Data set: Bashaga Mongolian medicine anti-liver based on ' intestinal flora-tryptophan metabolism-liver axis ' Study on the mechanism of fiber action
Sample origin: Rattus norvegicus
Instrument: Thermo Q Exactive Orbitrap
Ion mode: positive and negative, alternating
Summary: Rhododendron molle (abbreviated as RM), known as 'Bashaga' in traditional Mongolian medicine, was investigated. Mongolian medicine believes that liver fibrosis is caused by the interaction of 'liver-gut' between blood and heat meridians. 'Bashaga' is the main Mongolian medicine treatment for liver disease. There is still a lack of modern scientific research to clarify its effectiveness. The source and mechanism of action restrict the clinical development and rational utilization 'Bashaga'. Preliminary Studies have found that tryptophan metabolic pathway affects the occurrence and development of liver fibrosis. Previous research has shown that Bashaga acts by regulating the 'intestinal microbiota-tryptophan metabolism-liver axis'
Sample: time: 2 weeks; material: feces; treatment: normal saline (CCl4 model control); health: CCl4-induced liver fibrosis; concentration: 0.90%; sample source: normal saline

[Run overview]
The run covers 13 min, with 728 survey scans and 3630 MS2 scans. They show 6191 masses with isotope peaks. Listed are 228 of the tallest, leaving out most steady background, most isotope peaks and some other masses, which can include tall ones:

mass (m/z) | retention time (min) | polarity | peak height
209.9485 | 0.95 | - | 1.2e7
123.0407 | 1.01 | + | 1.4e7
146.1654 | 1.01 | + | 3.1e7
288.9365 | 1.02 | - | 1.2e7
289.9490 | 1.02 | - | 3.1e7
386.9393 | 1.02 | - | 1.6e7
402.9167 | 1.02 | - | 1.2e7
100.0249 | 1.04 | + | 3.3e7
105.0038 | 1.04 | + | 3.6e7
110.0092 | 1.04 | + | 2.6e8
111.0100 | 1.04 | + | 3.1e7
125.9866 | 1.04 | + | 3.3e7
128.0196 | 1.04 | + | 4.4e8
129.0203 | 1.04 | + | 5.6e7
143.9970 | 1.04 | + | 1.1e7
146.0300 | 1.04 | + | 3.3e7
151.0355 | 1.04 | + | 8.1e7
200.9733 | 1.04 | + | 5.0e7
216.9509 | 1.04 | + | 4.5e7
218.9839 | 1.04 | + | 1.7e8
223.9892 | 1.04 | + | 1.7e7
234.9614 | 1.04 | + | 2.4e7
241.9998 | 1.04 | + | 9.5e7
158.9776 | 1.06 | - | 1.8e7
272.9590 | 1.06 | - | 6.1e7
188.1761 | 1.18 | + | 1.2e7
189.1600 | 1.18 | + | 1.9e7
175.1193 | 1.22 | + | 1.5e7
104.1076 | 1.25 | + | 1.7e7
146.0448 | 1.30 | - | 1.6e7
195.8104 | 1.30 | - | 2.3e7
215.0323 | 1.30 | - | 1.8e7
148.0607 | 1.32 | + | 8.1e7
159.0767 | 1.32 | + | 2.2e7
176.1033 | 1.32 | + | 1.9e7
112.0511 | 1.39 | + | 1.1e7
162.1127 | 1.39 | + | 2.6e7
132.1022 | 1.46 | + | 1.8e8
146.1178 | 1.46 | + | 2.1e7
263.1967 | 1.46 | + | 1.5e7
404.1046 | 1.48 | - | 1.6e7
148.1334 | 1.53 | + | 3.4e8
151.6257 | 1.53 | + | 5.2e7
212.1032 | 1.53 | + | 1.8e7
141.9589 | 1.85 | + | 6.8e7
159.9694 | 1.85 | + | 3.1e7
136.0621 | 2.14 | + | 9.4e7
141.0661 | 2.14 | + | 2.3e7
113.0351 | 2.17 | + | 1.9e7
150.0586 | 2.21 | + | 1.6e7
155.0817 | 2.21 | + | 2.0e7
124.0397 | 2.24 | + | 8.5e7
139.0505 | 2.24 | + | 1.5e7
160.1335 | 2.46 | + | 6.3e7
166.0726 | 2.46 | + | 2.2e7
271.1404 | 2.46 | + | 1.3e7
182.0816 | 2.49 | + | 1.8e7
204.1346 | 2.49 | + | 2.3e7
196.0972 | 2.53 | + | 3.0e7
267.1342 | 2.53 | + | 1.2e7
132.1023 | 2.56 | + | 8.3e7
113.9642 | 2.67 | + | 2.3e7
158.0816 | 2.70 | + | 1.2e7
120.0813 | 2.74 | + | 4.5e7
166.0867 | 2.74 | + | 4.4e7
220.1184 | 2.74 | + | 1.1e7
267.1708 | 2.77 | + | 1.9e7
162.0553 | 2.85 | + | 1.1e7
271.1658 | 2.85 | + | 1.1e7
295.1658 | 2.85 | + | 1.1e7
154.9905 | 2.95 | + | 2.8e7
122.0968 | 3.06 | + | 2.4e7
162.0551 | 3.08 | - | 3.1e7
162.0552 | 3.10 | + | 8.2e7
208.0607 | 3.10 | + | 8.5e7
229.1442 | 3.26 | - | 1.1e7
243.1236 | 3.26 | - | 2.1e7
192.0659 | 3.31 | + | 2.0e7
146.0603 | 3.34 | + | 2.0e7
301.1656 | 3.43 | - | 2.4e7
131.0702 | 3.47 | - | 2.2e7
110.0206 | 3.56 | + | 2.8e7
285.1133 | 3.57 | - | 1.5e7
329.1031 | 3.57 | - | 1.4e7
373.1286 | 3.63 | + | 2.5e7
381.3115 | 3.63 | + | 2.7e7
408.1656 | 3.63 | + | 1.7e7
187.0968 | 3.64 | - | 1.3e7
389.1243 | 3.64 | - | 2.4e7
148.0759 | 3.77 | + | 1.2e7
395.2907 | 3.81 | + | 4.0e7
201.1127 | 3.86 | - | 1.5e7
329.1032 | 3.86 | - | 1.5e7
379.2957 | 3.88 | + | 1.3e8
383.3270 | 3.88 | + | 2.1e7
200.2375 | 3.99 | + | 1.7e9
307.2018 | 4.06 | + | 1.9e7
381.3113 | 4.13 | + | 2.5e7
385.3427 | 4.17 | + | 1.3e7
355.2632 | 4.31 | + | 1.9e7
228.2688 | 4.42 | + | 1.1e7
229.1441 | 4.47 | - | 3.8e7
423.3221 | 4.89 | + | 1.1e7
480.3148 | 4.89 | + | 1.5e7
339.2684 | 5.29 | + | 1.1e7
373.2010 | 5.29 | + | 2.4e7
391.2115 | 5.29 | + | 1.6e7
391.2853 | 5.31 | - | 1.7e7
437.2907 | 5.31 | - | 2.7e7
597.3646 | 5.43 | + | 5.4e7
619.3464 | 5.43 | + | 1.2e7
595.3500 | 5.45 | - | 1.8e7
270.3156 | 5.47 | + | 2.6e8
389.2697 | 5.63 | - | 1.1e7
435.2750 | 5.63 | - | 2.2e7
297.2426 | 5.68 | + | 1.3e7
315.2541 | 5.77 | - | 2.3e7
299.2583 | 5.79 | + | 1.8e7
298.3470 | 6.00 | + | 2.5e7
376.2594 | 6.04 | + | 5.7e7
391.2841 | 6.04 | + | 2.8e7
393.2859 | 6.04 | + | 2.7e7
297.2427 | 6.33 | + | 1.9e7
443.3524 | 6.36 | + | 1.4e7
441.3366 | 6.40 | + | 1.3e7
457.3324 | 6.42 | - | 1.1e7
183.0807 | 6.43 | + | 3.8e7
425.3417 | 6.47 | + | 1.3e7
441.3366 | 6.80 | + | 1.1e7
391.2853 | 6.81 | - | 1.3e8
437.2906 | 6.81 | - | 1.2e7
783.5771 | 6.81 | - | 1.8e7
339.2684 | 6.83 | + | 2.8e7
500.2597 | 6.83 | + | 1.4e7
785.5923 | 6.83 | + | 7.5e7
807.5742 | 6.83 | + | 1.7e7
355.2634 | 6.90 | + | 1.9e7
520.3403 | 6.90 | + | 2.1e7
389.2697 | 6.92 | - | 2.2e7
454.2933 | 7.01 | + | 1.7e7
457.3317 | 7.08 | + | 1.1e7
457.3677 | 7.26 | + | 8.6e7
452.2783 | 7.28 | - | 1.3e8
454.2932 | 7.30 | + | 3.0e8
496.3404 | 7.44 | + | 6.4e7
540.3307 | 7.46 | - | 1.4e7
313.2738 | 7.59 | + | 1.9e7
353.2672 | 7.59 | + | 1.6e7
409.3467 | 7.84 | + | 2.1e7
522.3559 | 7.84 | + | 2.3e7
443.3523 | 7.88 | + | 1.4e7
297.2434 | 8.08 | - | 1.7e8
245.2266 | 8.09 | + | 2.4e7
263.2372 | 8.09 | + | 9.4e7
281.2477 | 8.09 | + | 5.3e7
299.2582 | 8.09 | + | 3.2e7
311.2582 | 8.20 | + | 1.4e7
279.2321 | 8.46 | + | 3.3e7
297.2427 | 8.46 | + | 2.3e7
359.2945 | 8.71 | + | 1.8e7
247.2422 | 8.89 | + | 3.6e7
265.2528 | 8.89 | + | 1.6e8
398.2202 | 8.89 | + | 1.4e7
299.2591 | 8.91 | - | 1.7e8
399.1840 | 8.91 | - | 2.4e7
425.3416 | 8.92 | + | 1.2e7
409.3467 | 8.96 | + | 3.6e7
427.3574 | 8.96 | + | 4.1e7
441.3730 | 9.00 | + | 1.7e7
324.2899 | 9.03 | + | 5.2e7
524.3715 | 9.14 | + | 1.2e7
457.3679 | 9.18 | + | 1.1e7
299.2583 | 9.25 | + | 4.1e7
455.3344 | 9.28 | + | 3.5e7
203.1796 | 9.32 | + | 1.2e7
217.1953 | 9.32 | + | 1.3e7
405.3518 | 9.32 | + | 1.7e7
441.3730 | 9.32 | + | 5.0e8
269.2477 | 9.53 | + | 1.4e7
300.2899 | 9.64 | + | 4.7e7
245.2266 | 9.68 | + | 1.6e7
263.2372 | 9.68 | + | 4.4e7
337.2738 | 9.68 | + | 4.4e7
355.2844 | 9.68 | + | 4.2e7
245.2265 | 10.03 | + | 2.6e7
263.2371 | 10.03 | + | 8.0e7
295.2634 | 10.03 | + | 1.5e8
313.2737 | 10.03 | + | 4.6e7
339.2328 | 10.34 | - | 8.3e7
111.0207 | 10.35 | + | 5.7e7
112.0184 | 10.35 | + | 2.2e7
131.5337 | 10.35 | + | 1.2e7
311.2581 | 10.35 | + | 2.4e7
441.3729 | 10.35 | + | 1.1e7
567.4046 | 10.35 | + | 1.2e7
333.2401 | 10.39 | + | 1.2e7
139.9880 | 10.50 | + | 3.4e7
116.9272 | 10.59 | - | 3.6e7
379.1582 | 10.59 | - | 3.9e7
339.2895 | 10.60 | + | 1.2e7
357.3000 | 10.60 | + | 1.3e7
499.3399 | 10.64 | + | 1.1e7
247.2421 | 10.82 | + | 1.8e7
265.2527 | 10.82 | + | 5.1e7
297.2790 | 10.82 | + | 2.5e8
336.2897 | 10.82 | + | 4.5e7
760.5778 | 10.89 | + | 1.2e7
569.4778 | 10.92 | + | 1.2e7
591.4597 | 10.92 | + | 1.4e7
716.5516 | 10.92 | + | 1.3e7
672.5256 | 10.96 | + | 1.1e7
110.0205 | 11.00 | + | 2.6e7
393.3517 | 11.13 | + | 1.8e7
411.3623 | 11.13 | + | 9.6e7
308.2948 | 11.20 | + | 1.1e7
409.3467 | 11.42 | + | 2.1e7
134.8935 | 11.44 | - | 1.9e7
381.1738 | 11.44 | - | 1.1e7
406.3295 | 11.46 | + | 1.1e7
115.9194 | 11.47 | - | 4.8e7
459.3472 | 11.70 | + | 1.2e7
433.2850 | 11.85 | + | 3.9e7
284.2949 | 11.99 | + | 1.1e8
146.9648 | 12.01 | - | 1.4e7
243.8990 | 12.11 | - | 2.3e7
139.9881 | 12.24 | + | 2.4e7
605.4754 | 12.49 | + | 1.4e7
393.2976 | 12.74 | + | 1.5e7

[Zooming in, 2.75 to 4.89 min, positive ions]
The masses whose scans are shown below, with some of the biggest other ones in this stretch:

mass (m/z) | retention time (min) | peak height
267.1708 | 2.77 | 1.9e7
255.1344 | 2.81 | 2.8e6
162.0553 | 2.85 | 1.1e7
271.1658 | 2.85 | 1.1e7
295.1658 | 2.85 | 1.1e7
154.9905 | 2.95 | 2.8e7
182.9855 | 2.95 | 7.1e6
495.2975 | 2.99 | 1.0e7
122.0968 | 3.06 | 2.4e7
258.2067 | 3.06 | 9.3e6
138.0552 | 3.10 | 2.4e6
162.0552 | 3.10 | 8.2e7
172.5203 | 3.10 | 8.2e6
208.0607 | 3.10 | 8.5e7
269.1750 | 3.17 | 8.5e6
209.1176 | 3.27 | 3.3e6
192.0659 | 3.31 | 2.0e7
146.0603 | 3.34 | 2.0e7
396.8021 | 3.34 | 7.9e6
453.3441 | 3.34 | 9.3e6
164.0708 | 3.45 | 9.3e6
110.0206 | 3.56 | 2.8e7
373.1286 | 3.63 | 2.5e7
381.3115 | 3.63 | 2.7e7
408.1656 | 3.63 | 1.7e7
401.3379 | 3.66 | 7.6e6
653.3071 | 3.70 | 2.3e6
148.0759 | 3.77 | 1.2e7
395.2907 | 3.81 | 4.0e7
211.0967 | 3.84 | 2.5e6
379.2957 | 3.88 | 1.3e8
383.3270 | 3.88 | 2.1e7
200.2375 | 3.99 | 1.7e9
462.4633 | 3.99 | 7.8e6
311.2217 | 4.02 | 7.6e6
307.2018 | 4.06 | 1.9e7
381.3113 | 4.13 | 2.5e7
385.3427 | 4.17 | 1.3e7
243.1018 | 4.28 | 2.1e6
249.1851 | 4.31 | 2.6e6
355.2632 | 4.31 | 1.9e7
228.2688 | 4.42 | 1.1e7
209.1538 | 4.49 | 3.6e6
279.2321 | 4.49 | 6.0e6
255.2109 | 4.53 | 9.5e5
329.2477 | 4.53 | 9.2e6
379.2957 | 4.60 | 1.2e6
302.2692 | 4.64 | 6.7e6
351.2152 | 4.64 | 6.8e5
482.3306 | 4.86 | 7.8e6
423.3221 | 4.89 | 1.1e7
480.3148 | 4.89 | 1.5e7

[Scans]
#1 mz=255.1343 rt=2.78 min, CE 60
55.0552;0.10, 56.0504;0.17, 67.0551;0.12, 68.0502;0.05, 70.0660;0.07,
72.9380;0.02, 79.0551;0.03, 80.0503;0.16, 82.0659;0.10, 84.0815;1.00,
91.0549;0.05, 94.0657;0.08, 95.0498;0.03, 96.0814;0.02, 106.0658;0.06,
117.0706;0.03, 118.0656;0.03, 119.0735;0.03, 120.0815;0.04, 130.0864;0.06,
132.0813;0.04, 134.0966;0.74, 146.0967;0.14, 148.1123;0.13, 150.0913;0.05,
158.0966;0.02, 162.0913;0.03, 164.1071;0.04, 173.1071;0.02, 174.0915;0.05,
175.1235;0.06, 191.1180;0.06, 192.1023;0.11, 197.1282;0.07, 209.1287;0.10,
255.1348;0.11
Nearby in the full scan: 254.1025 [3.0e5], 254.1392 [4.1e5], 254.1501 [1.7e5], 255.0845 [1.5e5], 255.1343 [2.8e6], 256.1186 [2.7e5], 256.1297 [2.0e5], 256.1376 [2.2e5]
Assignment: Tentative composition C12H19N2O4+. (p = 0.80).
Peak formulas, by exact mass: m/z 55.0552 C4H7+; m/z 56.0504 C3H6N+ loss of C9H13NO4; m/z 67.0551 C5H7+ loss of C7H12N2O4; m/z 68.0502 C4H6N+ loss of C8H13NO4; m/z 70.0660 C4H8N+ loss of C8H11NO4; m/z 80.0503 C5H6N+ loss of C7H13NO4; m/z 82.0659 C5H8N+ loss of C7H11NO4; m/z 84.0815 C5H10N+ loss of C7H9NO4; m/z 91.0549 C7H7+ loss of C5H12N2O4; m/z 94.0657 C6H8N+ loss of C6H11NO4; m/z 106.0658 C7H8N+ loss of C5H11NO4; m/z 120.0815 C8H10N+ loss of C4H9NO4; m/z 130.0864 C6H12NO2+ loss of C6H7NO2; m/z 132.0813 C9H10N+ loss of C3H9NO4; m/z 134.0966 C9H12N+ loss of C3H7NO4; m/z 146.0967 C10H12N+ loss of C2H7NO4; m/z 148.1123 C10H14N+ loss of C2H5NO4; m/z 150.0913 C9H12NO+ loss of C3H7NO3; m/z 174.0915 C11H12NO+; m/z 175.1235 C11H15N2+ loss of CH4O4; m/z 191.1180 C11H15N2O+ loss of CH2O2 + H2O; m/z 192.1023 C11H14NO2+ loss of CH5NO2; m/z 209.1287 C11H17N2O2+ loss of CH2O2; m/z 255.1348 precursor
Chance of each structure for C12H18N2O4 [M+H]+: Furosine, NC(CCCCNCC(=O)c1ccco1)C(=O)O, p=8%; pyrraline, NC(CCCCn1c(C=O)ccc1CO)C(=O)O, p=8%; CNC(CCCn1c(C=O)ccc1CO)C(=O)O (in silico), p=4%; not listed, p=80%

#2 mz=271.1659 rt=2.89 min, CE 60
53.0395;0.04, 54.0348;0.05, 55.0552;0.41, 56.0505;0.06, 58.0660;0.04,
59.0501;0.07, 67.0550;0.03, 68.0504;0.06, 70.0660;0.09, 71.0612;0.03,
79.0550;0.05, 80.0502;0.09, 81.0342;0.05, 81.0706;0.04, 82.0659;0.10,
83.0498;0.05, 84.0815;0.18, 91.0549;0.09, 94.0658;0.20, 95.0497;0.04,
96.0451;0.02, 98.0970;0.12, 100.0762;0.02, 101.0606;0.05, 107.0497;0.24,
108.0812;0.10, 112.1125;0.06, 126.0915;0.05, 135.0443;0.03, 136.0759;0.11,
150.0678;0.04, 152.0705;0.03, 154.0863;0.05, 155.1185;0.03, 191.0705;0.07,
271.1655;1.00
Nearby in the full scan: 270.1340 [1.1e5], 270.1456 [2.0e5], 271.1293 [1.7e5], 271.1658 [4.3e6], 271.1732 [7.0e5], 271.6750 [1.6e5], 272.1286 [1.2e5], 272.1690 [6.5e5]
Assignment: Tentative composition C13H23N2O4+. (p = 0.55).
Peak formulas, by exact mass: m/z 53.0395 C4H5+; m/z 54.0348 C3H4N+; m/z 55.0552 C4H7+; m/z 56.0505 C3H6N+; m/z 58.0660 C3H8N+; m/z 59.0501 C3H7O+; m/z 67.0550 C5H7+; m/z 68.0504 C4H6N+; m/z 70.0660 C4H8N+; m/z 71.0612 C3H7N2+; m/z 79.0550 C6H7+ loss of C7H16N2O4; m/z 80.0502 C5H6N+ loss of C8H17NO4; m/z 81.0342 C5H5O+ loss of C8H18N2O3; m/z 81.0706 C6H9+ loss of C7H14N2O4; m/z 82.0659 C5H8N+ loss of C8H15NO4; m/z 83.0498 C5H7O+ loss of C8H16N2O3; m/z 84.0815 C5H10N+ loss of C8H13NO4; m/z 91.0549 C7H7+ loss of C6H16N2O4; m/z 94.0658 C6H8N+ loss of C7H15NO4; m/z 95.0497 C6H7O+ loss of C7H16N2O3; m/z 96.0451 C5H6NO+ loss of C8H17NO3; m/z 98.0970 C6H12N+ loss of C7H11NO4; m/z 100.0762 C5H10NO+ loss of C8H13NO3; m/z 101.0606 C5H9O2+ loss of C8H14N2O2; m/z 107.0497 C7H7O+ loss of C6H16N2O3; m/z 108.0812 C7H10N+ loss of C6H13NO4; m/z 112.1125 C7H14N+ loss of C6H9NO4; m/z 126.0915 C7H12NO+ loss of C6H11NO3; m/z 135.0443 C8H7O2+; m/z 136.0759 C8H10NO+ loss of C5H13NO3; m/z 152.0705 C8H10NO2+ loss of C5H13NO2; m/z 154.0863 C8H12NO2+ loss of C5H11NO2; m/z 155.1185 C8H15N2O+ loss of C5H8O3; m/z 271.1655 precursor
Chance of each structure for C13H22N2O4 [M+H]+: O=C(O)CCCCN=CCC=NCCCCC(=O)O (in silico), p=20%; not listed, p=80%

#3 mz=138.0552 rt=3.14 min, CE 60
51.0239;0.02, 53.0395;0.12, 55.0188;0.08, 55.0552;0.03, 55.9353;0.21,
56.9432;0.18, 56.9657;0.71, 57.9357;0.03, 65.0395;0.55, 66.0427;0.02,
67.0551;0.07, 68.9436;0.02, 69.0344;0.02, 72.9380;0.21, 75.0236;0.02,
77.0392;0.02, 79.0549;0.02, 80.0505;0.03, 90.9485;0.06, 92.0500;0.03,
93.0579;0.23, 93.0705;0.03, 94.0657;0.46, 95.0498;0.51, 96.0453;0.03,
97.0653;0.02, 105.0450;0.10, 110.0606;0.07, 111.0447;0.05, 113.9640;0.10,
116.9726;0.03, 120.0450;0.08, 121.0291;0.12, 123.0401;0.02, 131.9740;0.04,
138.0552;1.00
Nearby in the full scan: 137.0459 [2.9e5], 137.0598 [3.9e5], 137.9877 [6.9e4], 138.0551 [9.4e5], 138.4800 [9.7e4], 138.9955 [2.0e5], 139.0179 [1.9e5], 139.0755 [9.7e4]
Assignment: Composition C7H8NO2+; not identified further. (p = 1.00).
Peak formulas, by exact mass: m/z 53.0395 C4H5+ loss of C3H3NO2; m/z 55.0188 C3H3O+ loss of C4H5NO; m/z 55.0552 C4H7+ loss of C3HNO2; m/z 65.0395 C5H5+ loss of C2H3NO2; m/z 67.0551 C5H7+ loss of C2HNO2; m/z 92.0500 C6H6N+ loss of CH2O2; m/z 93.0579 C6H7N+•; m/z 94.0657 C6H8N+ loss of CO2; m/z 95.0498 C6H7O+ loss of HNCO; m/z 96.0453 C5H6NO+ loss of C2H2O; m/z 110.0606 C6H8NO+ loss of CO; m/z 111.0447 C6H7O2+ loss of HCN; m/z 120.0450 C7H6NO+ loss of H2O; m/z 121.0291 C7H5O2+ loss of NH3; m/z 138.0552 precursor

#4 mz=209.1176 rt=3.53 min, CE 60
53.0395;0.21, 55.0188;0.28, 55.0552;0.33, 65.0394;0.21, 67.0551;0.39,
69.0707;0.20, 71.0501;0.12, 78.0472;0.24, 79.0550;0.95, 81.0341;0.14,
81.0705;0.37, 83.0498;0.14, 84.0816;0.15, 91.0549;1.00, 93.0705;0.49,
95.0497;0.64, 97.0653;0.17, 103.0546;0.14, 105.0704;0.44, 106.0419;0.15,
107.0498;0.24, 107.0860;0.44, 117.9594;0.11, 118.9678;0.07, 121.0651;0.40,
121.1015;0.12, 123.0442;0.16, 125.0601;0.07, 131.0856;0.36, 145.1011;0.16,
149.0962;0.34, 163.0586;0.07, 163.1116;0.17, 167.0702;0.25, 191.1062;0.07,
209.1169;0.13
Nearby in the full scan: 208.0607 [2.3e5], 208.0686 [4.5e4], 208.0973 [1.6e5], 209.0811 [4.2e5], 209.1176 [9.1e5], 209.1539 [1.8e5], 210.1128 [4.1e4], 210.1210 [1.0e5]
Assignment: Losses from the precursor: C3H6 to 167.0702, C2H4O2 to 149.0962, CH2O2 + H2O to 145.1011. Low-mass fragments fit 125.0601 C7H9O2+, 121.1015 C9H13+, 121.0651 C8H9O+, 107.0860 C8H11+, 107.0498 C7H7O+, 105.0704 C8H9+, 103.0546 C8H7+, 97.0653 C6H9O+, 95.0497 C6H7O+, 93.0705 C7H9+, 91.0549 C7H7+, 84.0816 C5H10N+, 83.0498 C5H7O+, 81.0705 C6H9+, 81.0341 C5H5O+, 79.0550 C6H7+, 69.0707 C5H9+. No confident formula. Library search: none.

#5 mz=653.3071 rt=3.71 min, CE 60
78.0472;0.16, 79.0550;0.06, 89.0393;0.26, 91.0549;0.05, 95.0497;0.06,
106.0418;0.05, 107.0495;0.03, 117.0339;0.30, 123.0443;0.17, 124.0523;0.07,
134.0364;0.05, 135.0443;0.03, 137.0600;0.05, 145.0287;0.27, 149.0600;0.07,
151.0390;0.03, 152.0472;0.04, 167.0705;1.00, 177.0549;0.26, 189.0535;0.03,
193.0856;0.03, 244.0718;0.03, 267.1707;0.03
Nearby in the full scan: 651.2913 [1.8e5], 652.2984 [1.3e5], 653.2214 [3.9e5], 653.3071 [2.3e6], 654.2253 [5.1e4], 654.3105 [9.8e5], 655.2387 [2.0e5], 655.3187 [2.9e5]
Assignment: Low-mass fragments fit 123.0443 C7H7O2+, 95.0497 C6H7O+, 89.0393 C7H5+, 79.0550 C6H7+. No confident formula. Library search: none.

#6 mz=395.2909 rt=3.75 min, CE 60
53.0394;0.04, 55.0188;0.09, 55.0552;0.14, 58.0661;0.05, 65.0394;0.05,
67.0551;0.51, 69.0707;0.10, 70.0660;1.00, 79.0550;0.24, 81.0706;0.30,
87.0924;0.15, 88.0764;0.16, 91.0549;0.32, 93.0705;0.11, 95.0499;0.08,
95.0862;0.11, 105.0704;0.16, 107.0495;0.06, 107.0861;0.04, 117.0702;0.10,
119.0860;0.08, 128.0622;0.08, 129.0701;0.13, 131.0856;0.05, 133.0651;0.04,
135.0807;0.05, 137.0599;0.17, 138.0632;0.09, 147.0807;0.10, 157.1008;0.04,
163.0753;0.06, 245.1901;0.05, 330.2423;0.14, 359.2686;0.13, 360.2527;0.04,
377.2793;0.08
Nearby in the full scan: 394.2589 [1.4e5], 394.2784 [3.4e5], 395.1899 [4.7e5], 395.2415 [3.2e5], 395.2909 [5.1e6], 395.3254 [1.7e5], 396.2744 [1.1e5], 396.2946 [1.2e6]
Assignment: Tentative composition C22H39N2O4+. (p = 0.69).
Peak formulas, by exact mass: m/z 53.0394 C4H5+; m/z 55.0188 C3H3O+; m/z 55.0552 C4H7+; m/z 58.0661 C3H8N+; m/z 65.0394 C5H5+; m/z 67.0551 C5H7+; m/z 69.0707 C5H9+; m/z 70.0660 C4H8N+; m/z 79.0550 C6H7+; m/z 81.0706 C6H9+; m/z 87.0924 C4H11N2+; m/z 88.0764 C4H10NO+; m/z 91.0549 C7H7+; m/z 93.0705 C7H9+; m/z 95.0499 C6H7O+; m/z 95.0862 C7H11+; m/z 105.0704 C8H9+; m/z 107.0495 C7H7O+; m/z 107.0861 C8H11+; m/z 117.0702 C9H9+; m/z 119.0860 C9H11+; m/z 129.0701 C10H9+; m/z 131.0856 C10H11+; m/z 133.0651 C9H9O+; m/z 135.0807 C9H11O+; m/z 137.0599 C8H9O2+; m/z 147.0807 C10H11O+; m/z 163.0753 C10H11O2+

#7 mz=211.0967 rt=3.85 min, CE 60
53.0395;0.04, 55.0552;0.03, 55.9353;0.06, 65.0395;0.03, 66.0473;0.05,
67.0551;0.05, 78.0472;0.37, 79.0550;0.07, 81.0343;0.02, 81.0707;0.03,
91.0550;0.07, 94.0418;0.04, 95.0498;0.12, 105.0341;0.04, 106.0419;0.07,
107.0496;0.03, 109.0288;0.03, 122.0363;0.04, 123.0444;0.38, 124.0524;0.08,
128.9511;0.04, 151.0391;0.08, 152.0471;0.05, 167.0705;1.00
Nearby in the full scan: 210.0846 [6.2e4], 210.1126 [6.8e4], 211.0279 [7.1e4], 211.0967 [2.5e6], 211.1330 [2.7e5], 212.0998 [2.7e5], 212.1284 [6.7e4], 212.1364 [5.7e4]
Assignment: Ion C11H15O4+, likely [M+H]+ of C11H14O4; structure open. (p = 0.84). Likely class: Phenols.
Peak formulas, by exact mass: m/z 67.0551 C5H7+ loss of C6H8O4; m/z 78.0472 C6H6+•; m/z 79.0550 C6H7+ loss of C5H8O4; m/z 91.0550 C7H7+ loss of C4H8O4; m/z 95.0498 C6H7O+ loss of C5H8O3; m/z 105.0341 C7H5O+ loss of C4H10O3; m/z 123.0444 C7H7O2+ loss of C4H8O2; m/z 151.0391 C8H7O3+ loss of C3H8O; m/z 167.0705 C9H11O3+ loss of C2H4O

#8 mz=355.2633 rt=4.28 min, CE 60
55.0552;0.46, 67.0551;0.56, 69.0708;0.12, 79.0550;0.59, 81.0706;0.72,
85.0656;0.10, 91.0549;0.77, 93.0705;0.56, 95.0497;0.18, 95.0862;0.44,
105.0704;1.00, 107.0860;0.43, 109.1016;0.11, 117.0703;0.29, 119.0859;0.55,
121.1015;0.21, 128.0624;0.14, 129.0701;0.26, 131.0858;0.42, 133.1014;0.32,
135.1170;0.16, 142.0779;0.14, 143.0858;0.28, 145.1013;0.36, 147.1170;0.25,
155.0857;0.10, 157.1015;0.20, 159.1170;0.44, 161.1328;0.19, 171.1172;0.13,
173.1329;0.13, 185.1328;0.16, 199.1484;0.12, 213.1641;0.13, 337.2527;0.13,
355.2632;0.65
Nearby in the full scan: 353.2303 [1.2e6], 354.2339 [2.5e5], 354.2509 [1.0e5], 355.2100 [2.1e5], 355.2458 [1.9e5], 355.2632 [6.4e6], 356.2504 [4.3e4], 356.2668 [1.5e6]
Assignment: Composition C24H35O2+; not identified further. (p = 0.99).
Peak formulas, by exact mass: m/z 55.0552 C4H7+; m/z 67.0551 C5H7+; m/z 69.0708 C5H9+; m/z 79.0550 C6H7+; m/z 81.0706 C6H9+; m/z 85.0656 C5H9O+; m/z 91.0549 C7H7+; m/z 93.0705 C7H9+; m/z 95.0497 C6H7O+; m/z 95.0862 C7H11+; m/z 105.0704 C8H9+; m/z 107.0860 C8H11+; m/z 109.1016 C8H13+; m/z 117.0703 C9H9+; m/z 119.0859 C9H11+; m/z 121.1015 C9H13+; m/z 128.0624 C10H8+•; m/z 129.0701 C10H9+; m/z 131.0858 C10H11+; m/z 133.1014 C10H13+; m/z 135.1170 C10H15+; m/z 142.0779 C11H10+•; m/z 143.0858 C11H11+; m/z 145.1013 C11H13+; m/z 147.1170 C11H15+; m/z 155.0857 C12H11+; m/z 157.1015 C12H13+ loss of C12H22O2; m/z 159.1170 C12H15+ loss of C12H20O2; m/z 161.1328 C12H17+ loss of C12H18O2; m/z 171.1172 C13H15+ loss of C11H20O2; m/z 173.1329 C13H17+ loss of C11H18O2; m/z 185.1328 C14H17+ loss of C10H18O2; m/z 199.1484 C15H19+ loss of C9H16O2; m/z 213.1641 C16H21+ loss of C8H14O2; m/z 355.2632 precursor

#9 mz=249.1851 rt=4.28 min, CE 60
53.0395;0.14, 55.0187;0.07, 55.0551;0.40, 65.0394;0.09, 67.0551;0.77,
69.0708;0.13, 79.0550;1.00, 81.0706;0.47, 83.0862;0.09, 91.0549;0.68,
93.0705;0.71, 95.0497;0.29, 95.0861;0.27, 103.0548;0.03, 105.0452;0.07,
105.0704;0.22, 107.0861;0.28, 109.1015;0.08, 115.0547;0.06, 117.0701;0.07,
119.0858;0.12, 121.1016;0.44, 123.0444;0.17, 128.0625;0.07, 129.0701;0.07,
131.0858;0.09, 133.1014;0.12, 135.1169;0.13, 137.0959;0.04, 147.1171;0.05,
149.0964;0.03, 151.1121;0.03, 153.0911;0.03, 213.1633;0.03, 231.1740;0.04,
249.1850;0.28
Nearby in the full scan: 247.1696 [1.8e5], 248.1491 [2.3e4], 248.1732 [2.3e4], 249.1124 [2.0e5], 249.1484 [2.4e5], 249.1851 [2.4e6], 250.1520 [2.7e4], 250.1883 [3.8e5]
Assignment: Composition C16H25O2+; not identified further. (p = 0.99).
Peak formulas, by exact mass: m/z 53.0395 C4H5+ loss of C12H20O2; m/z 55.0187 C3H3O+ loss of C13H22O; m/z 55.0551 C4H7+ loss of C12H18O2; m/z 65.0394 C5H5+ loss of C11H20O2; m/z 67.0551 C5H7+ loss of C11H18O2; m/z 69.0708 C5H9+ loss of C11H16O2; m/z 79.0550 C6H7+ loss of C10H18O2; m/z 81.0706 C6H9+ loss of C10H16O2; m/z 83.0862 C6H11+ loss of C10H14O2; m/z 91.0549 C7H7+ loss of C9H18O2; m/z 93.0705 C7H9+ loss of C9H16O2; m/z 95.0497 C6H7O+ loss of C10H18O; m/z 95.0861 C7H11+ loss of C9H14O2; m/z 105.0704 C8H9+ loss of C8H16O2; m/z 107.0861 C8H11+ loss of C8H14O2; m/z 109.1015 C8H13+ loss of C8H12O2; m/z 115.0547 C9H7+; m/z 117.0701 C9H9+ loss of C7H16O2; m/z 119.0858 C9H11+ loss of C7H14O2; m/z 121.1016 C9H13+ loss of C7H12O2; m/z 123.0444 C7H7O2+ loss of C9H18; m/z 129.0701 C10H9+; m/z 131.0858 C10H11+ loss of C6H14O2; m/z 133.1014 C10H13+ loss of C6H12O2; m/z 135.1169 C10H15+ loss of C6H10O2; m/z 147.1171 C11H15+ loss of C5H10O2; m/z 249.1850 precursor

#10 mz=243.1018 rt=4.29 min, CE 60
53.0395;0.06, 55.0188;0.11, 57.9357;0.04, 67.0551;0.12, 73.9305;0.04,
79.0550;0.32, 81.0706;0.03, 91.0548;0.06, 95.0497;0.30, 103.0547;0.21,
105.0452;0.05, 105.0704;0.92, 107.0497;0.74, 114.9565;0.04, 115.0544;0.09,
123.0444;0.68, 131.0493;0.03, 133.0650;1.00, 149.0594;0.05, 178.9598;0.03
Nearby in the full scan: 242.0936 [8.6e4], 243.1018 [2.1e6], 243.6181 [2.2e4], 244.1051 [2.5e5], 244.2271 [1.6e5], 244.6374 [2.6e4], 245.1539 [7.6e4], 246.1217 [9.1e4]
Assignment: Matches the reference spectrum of Equol. Formula C15H14O3, ion [M+H]+, structure Oc1ccc(C2COc3cc(O)ccc3C2)cc1.
Peak formulas, by exact mass: m/z 55.0188 C3H3O+ loss of C12H12O2; m/z 67.0551 C5H7+ loss of C10H8O3; m/z 79.0550 C6H7+ loss of C9H8O3; m/z 95.0497 C6H7O+ (*c1ccc(O)cc1); m/z 103.0547 C8H7+ loss of C7H8O3; m/z 105.0704 C8H9+ loss of C7H6O3; m/z 107.0497 C7H7O+ hydroxybenzyl; m/z 115.0544 C9H7+ loss of C6H8O3; m/z 123.0444 C7H7O2+ loss of C8H8O; m/z 133.0650 C9H9O+ loss of C6H6O2

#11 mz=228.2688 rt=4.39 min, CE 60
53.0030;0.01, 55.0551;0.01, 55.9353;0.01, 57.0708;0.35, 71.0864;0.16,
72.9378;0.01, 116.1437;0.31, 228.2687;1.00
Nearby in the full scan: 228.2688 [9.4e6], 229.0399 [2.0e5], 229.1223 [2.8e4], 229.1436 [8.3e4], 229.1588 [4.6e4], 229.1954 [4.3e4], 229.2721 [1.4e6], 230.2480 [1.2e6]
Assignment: Composition C15H34N+; not identified further. (p = 1.00).
Peak formulas, by exact mass: m/z 55.0551 C4H7+; m/z 57.0708 C4H9+ loss of C11H25N; m/z 71.0864 C5H11+ loss of C10H23N; m/z 116.1437 C7H18N+ loss of C8H16; m/z 228.2687 precursor

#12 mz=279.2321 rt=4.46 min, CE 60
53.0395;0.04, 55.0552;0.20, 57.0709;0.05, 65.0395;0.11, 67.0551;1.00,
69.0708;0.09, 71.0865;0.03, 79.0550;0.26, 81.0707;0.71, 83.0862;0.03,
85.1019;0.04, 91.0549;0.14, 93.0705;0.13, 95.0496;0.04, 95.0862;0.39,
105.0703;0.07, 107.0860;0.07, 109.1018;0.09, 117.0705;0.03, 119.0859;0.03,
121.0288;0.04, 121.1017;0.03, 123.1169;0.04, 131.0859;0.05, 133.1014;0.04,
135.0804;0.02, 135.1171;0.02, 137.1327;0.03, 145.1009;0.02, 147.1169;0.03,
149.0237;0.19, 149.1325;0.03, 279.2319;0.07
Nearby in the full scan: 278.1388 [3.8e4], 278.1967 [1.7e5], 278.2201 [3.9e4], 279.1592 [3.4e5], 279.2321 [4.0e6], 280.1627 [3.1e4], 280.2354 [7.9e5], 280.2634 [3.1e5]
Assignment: Composition C18H31O2+; not identified further. (p = 1.00).
Peak formulas, by exact mass: m/z 55.0552 C4H7+; m/z 57.0709 C4H9+; m/z 65.0395 C5H5+; m/z 67.0551 C5H7+; m/z 69.0708 C5H9+; m/z 79.0550 C6H7+; m/z 81.0707 C6H9+ loss of C12H22O2; m/z 91.0549 C7H7+ loss of C11H24O2; m/z 93.0705 C7H9+ loss of C11H22O2; m/z 95.0862 C7H11+ loss of C11H20O2; m/z 105.0703 C8H9+ loss of C10H22O2; m/z 107.0860 C8H11+ loss of C10H20O2; m/z 109.1018 C8H13+ loss of C10H18O2; m/z 131.0859 C10H11+; m/z 133.1014 C10H13+ loss of C8H18O2; m/z 279.2319 precursor

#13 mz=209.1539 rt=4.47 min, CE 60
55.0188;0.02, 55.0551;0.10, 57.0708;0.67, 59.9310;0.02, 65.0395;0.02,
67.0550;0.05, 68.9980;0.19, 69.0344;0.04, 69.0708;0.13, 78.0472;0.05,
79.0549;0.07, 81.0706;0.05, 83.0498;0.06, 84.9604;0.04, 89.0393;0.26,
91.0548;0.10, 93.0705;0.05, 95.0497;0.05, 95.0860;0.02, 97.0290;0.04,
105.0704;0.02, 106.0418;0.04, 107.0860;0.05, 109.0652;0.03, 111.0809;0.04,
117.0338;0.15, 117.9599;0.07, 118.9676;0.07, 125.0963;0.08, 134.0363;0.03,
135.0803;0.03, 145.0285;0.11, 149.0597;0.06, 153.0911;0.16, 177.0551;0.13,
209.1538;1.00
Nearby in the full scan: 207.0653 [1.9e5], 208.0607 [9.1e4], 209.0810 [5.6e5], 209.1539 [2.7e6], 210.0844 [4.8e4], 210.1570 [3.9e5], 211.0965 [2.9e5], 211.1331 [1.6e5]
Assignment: Composition C13H21O2+; not identified further. (p = 0.99).
Peak formulas, by exact mass: m/z 55.0551 C4H7+ loss of C9H14O2; m/z 57.0708 C4H9+ loss of C9H12O2; m/z 67.0550 C5H7+ loss of C8H14O2; m/z 68.9980 C3HO2+ loss of C10H20; m/z 69.0344 C4H5O+ loss of C9H16O; m/z 69.0708 C5H9+ loss of C8H12O2; m/z 79.0549 C6H7+ loss of C7H14O2; m/z 81.0706 C6H9+ loss of C7H12O2; m/z 83.0498 C5H7O+ loss of C8H14O; m/z 89.0393 C7H5+; m/z 91.0548 C7H7+ loss of C6H14O2; m/z 93.0705 C7H9+ loss of C6H12O2; m/z 95.0497 C6H7O+ loss of C7H14O; m/z 97.0290 C5H5O2+ loss of C8H16; m/z 107.0860 C8H11+ loss of C5H10O2; m/z 109.0652 C7H9O+ loss of C6H12O; m/z 111.0809 C7H11O+ loss of C6H10O; m/z 125.0963 C8H13O+ loss of C5H8O; m/z 135.0803 C9H11O+ loss of C4H10O; m/z 153.0911 C9H13O2+ loss of C4H8; m/z 209.1538 precursor

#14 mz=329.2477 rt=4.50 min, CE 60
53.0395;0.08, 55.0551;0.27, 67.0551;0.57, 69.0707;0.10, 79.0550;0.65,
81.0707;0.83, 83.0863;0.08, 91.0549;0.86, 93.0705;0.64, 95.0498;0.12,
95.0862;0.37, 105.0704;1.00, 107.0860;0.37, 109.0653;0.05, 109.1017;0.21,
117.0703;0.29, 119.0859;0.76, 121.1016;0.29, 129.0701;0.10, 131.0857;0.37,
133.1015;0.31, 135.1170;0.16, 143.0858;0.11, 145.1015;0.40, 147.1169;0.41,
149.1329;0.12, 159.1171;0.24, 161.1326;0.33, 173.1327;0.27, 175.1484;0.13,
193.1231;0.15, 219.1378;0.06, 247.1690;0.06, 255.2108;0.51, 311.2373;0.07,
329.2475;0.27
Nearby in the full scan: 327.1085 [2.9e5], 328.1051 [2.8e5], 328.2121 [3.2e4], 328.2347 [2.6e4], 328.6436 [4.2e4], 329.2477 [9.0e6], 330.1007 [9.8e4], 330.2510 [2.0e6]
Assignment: Composition C22H33O2+; not identified further. (p = 1.00).
Peak formulas, by exact mass: m/z 53.0395 C4H5+; m/z 55.0551 C4H7+; m/z 67.0551 C5H7+; m/z 69.0707 C5H9+; m/z 79.0550 C6H7+; m/z 81.0707 C6H9+; m/z 83.0863 C6H11+; m/z 91.0549 C7H7+; m/z 93.0705 C7H9+; m/z 95.0498 C6H7O+; m/z 95.0862 C7H11+; m/z 105.0704 C8H9+; m/z 107.0860 C8H11+; m/z 109.0653 C7H9O+; m/z 109.1017 C8H13+; m/z 117.0703 C9H9+; m/z 119.0859 C9H11+; m/z 121.1016 C9H13+; m/z 129.0701 C10H9+; m/z 131.0857 C10H11+ loss of C12H22O2; m/z 133.1015 C10H13+ loss of C12H20O2; m/z 135.1170 C10H15+ loss of C12H18O2; m/z 143.0858 C11H11+ loss of C11H22O2; m/z 145.1015 C11H13+ loss of C11H20O2; m/z 147.1169 C11H15+ loss of C11H18O2; m/z 149.1329 C11H17+ loss of C11H16O2; m/z 159.1171 C12H15+ loss of C10H18O2; m/z 161.1326 C12H17+ loss of C10H16O2; m/z 173.1327 C13H17+ loss of C9H16O2; m/z 175.1484 C13H19+ loss of C9H14O2; m/z 193.1231 C12H17O2+ loss of C10H16; m/z 329.2475 precursor

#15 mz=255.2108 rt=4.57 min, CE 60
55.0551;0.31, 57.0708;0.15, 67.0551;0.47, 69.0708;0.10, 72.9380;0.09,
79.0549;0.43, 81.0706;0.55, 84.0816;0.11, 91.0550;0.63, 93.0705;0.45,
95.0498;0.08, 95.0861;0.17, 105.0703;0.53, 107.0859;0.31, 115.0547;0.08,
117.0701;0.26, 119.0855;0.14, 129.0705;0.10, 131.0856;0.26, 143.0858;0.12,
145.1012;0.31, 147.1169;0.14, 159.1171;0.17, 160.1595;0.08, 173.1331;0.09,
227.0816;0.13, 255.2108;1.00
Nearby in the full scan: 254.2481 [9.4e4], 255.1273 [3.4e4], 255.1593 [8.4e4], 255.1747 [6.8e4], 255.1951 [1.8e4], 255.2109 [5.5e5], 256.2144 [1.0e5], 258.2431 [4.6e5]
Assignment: Low-mass fragments fit 173.1331 C13H17+, 129.0705 C10H9+, 117.0701 C9H9+, 115.0547 C9H7+, 107.0859 C8H11+, 105.0703 C8H9+, 95.0861 C7H11+, 93.0705 C7H9+, 91.0550 C7H7+, 81.0706 C6H9+, 79.0549 C6H7+. No confident formula. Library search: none.

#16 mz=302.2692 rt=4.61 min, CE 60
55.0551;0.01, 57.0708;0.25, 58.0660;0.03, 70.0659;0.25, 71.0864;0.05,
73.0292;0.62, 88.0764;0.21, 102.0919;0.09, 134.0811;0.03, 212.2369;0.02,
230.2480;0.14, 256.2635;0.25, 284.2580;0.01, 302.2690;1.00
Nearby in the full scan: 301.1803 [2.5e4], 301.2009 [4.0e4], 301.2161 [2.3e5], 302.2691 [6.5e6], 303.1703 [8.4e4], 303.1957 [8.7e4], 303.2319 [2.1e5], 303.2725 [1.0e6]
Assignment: Ion C17H36NO3+, likely [M+H]+ of C17H35NO3; structure open. (p = 0.76).
Peak formulas, by exact mass: m/z 57.0708 C4H9+; m/z 58.0660 C3H8N+; m/z 70.0659 C4H8N+; m/z 71.0864 C5H11+; m/z 73.0292 C3H5O2+; m/z 88.0764 C4H10NO+; m/z 102.0919 C5H12NO+; m/z 134.0811 C5H12NO3+ loss of C12H24; m/z 302.2690 precursor

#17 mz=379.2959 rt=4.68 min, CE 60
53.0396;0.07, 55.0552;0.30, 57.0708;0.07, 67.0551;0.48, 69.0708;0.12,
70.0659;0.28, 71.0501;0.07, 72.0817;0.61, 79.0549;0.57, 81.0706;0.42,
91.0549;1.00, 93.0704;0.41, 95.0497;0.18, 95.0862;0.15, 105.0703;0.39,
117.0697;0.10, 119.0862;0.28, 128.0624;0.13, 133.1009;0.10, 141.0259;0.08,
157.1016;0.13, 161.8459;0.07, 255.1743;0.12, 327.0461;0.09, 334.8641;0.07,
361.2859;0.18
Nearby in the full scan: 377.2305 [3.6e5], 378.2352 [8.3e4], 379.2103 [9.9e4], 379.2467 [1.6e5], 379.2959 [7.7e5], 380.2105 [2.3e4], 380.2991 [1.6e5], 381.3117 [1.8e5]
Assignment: Tentatively the lipid FA 18:4;O2 amide of putrescine (C22H38N2O3, [M+H]+). (p = 0.61).
Peak formulas, by exact mass: m/z 53.0396 C4H5+; m/z 55.0552 C4H7+; m/z 57.0708 C4H9+; m/z 67.0551 C5H7+; m/z 69.0708 C5H9+; m/z 70.0659 C4H8N+; m/z 71.0501 C4H7O+; m/z 72.0817 C4H10N+; m/z 79.0549 C6H7+; m/z 81.0706 C6H9+; m/z 91.0549 C7H7+; m/z 93.0704 C7H9+; m/z 95.0497 C6H7O+; m/z 95.0862 C7H11+; m/z 105.0703 C8H9+; m/z 117.0697 C9H9+; m/z 119.0862 C9H11+; m/z 128.0624 C10H8+•; m/z 133.1009 C10H13+; m/z 157.1016 C12H13+; m/z 361.2859 C22H37N2O2+ loss of H2O

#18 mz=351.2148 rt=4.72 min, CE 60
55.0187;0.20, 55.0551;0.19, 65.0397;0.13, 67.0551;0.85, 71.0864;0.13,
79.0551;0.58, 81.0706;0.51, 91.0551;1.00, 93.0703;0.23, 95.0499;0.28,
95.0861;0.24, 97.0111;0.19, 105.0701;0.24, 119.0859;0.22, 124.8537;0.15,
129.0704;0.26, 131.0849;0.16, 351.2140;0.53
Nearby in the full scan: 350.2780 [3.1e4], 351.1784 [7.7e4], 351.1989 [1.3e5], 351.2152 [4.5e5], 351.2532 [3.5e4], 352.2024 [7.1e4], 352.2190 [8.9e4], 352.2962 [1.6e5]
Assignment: Low-mass fragments fit 129.0704 C10H9+, 119.0859 C9H11+, 105.0701 C8H9+, 95.0861 C7H11+, 95.0499 C6H7O+, 93.0703 C7H9+, 91.0551 C7H7+, 81.0706 C6H9+, 79.0551 C6H7+, 71.0864 C5H11+. No confident formula. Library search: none.

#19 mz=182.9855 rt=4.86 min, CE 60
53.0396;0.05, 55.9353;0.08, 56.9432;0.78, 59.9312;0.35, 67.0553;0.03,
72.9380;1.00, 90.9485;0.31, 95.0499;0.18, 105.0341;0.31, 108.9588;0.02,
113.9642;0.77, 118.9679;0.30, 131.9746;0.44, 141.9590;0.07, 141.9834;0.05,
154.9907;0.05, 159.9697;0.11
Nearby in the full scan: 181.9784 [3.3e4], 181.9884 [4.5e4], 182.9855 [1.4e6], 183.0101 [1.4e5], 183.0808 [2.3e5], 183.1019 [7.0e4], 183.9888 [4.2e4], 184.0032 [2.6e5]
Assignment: Reads as inorganic or metal-containing ion. (p = 0.80)

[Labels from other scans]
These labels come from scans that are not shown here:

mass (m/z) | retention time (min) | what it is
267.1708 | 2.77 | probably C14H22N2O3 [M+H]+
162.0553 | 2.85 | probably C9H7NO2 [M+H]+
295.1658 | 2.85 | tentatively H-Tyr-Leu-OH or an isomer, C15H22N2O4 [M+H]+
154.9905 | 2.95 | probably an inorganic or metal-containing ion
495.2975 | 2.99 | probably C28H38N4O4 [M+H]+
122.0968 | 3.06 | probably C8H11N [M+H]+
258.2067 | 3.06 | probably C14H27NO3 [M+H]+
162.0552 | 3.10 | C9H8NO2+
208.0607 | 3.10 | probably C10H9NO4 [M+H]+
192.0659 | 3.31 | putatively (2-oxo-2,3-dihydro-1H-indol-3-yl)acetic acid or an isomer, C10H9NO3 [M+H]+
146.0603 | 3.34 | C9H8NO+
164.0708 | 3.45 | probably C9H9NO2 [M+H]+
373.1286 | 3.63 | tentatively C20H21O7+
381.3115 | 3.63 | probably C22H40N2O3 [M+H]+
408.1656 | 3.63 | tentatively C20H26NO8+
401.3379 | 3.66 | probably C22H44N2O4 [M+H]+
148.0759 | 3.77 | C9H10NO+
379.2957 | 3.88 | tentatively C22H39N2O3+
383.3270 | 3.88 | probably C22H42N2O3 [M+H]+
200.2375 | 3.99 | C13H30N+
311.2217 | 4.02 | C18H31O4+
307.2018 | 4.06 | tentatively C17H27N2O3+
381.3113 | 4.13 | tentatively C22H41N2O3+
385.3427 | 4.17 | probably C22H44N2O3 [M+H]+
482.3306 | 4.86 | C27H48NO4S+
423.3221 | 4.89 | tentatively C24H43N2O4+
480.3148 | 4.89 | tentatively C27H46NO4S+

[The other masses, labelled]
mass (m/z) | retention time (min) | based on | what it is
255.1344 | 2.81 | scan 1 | tentatively C12H19N2O4+
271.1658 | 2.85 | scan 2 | tentatively C13H23N2O4+
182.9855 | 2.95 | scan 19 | probably an inorganic or metal-containing ion
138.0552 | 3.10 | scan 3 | C7H8NO2+
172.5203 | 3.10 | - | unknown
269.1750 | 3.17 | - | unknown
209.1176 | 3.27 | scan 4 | unknown
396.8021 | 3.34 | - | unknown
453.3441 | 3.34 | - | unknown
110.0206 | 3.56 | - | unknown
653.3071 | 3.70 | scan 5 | unknown
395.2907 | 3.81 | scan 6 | tentatively C22H39N2O4+
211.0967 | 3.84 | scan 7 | probably C11H14O4 [M+H]+
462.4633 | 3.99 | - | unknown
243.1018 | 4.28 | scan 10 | putatively Equol, C15H14O3 [M+H]+
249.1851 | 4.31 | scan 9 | C16H25O2+
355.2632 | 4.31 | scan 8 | C24H35O2+
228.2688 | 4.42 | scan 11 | C15H34N+
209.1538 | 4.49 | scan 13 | C13H21O2+
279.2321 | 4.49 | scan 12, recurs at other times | C18H31O2+ (perhaps background, or a peak's tail)
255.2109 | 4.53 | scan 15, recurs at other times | unknown (perhaps background, or a peak's tail)
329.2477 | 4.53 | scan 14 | C22H33O2+
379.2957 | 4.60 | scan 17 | tentatively FA 18:4;O2 amide of putrescine, C22H38N2O3 [M+H]+
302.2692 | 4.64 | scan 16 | probably C17H35NO3 [M+H]+
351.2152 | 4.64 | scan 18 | unknown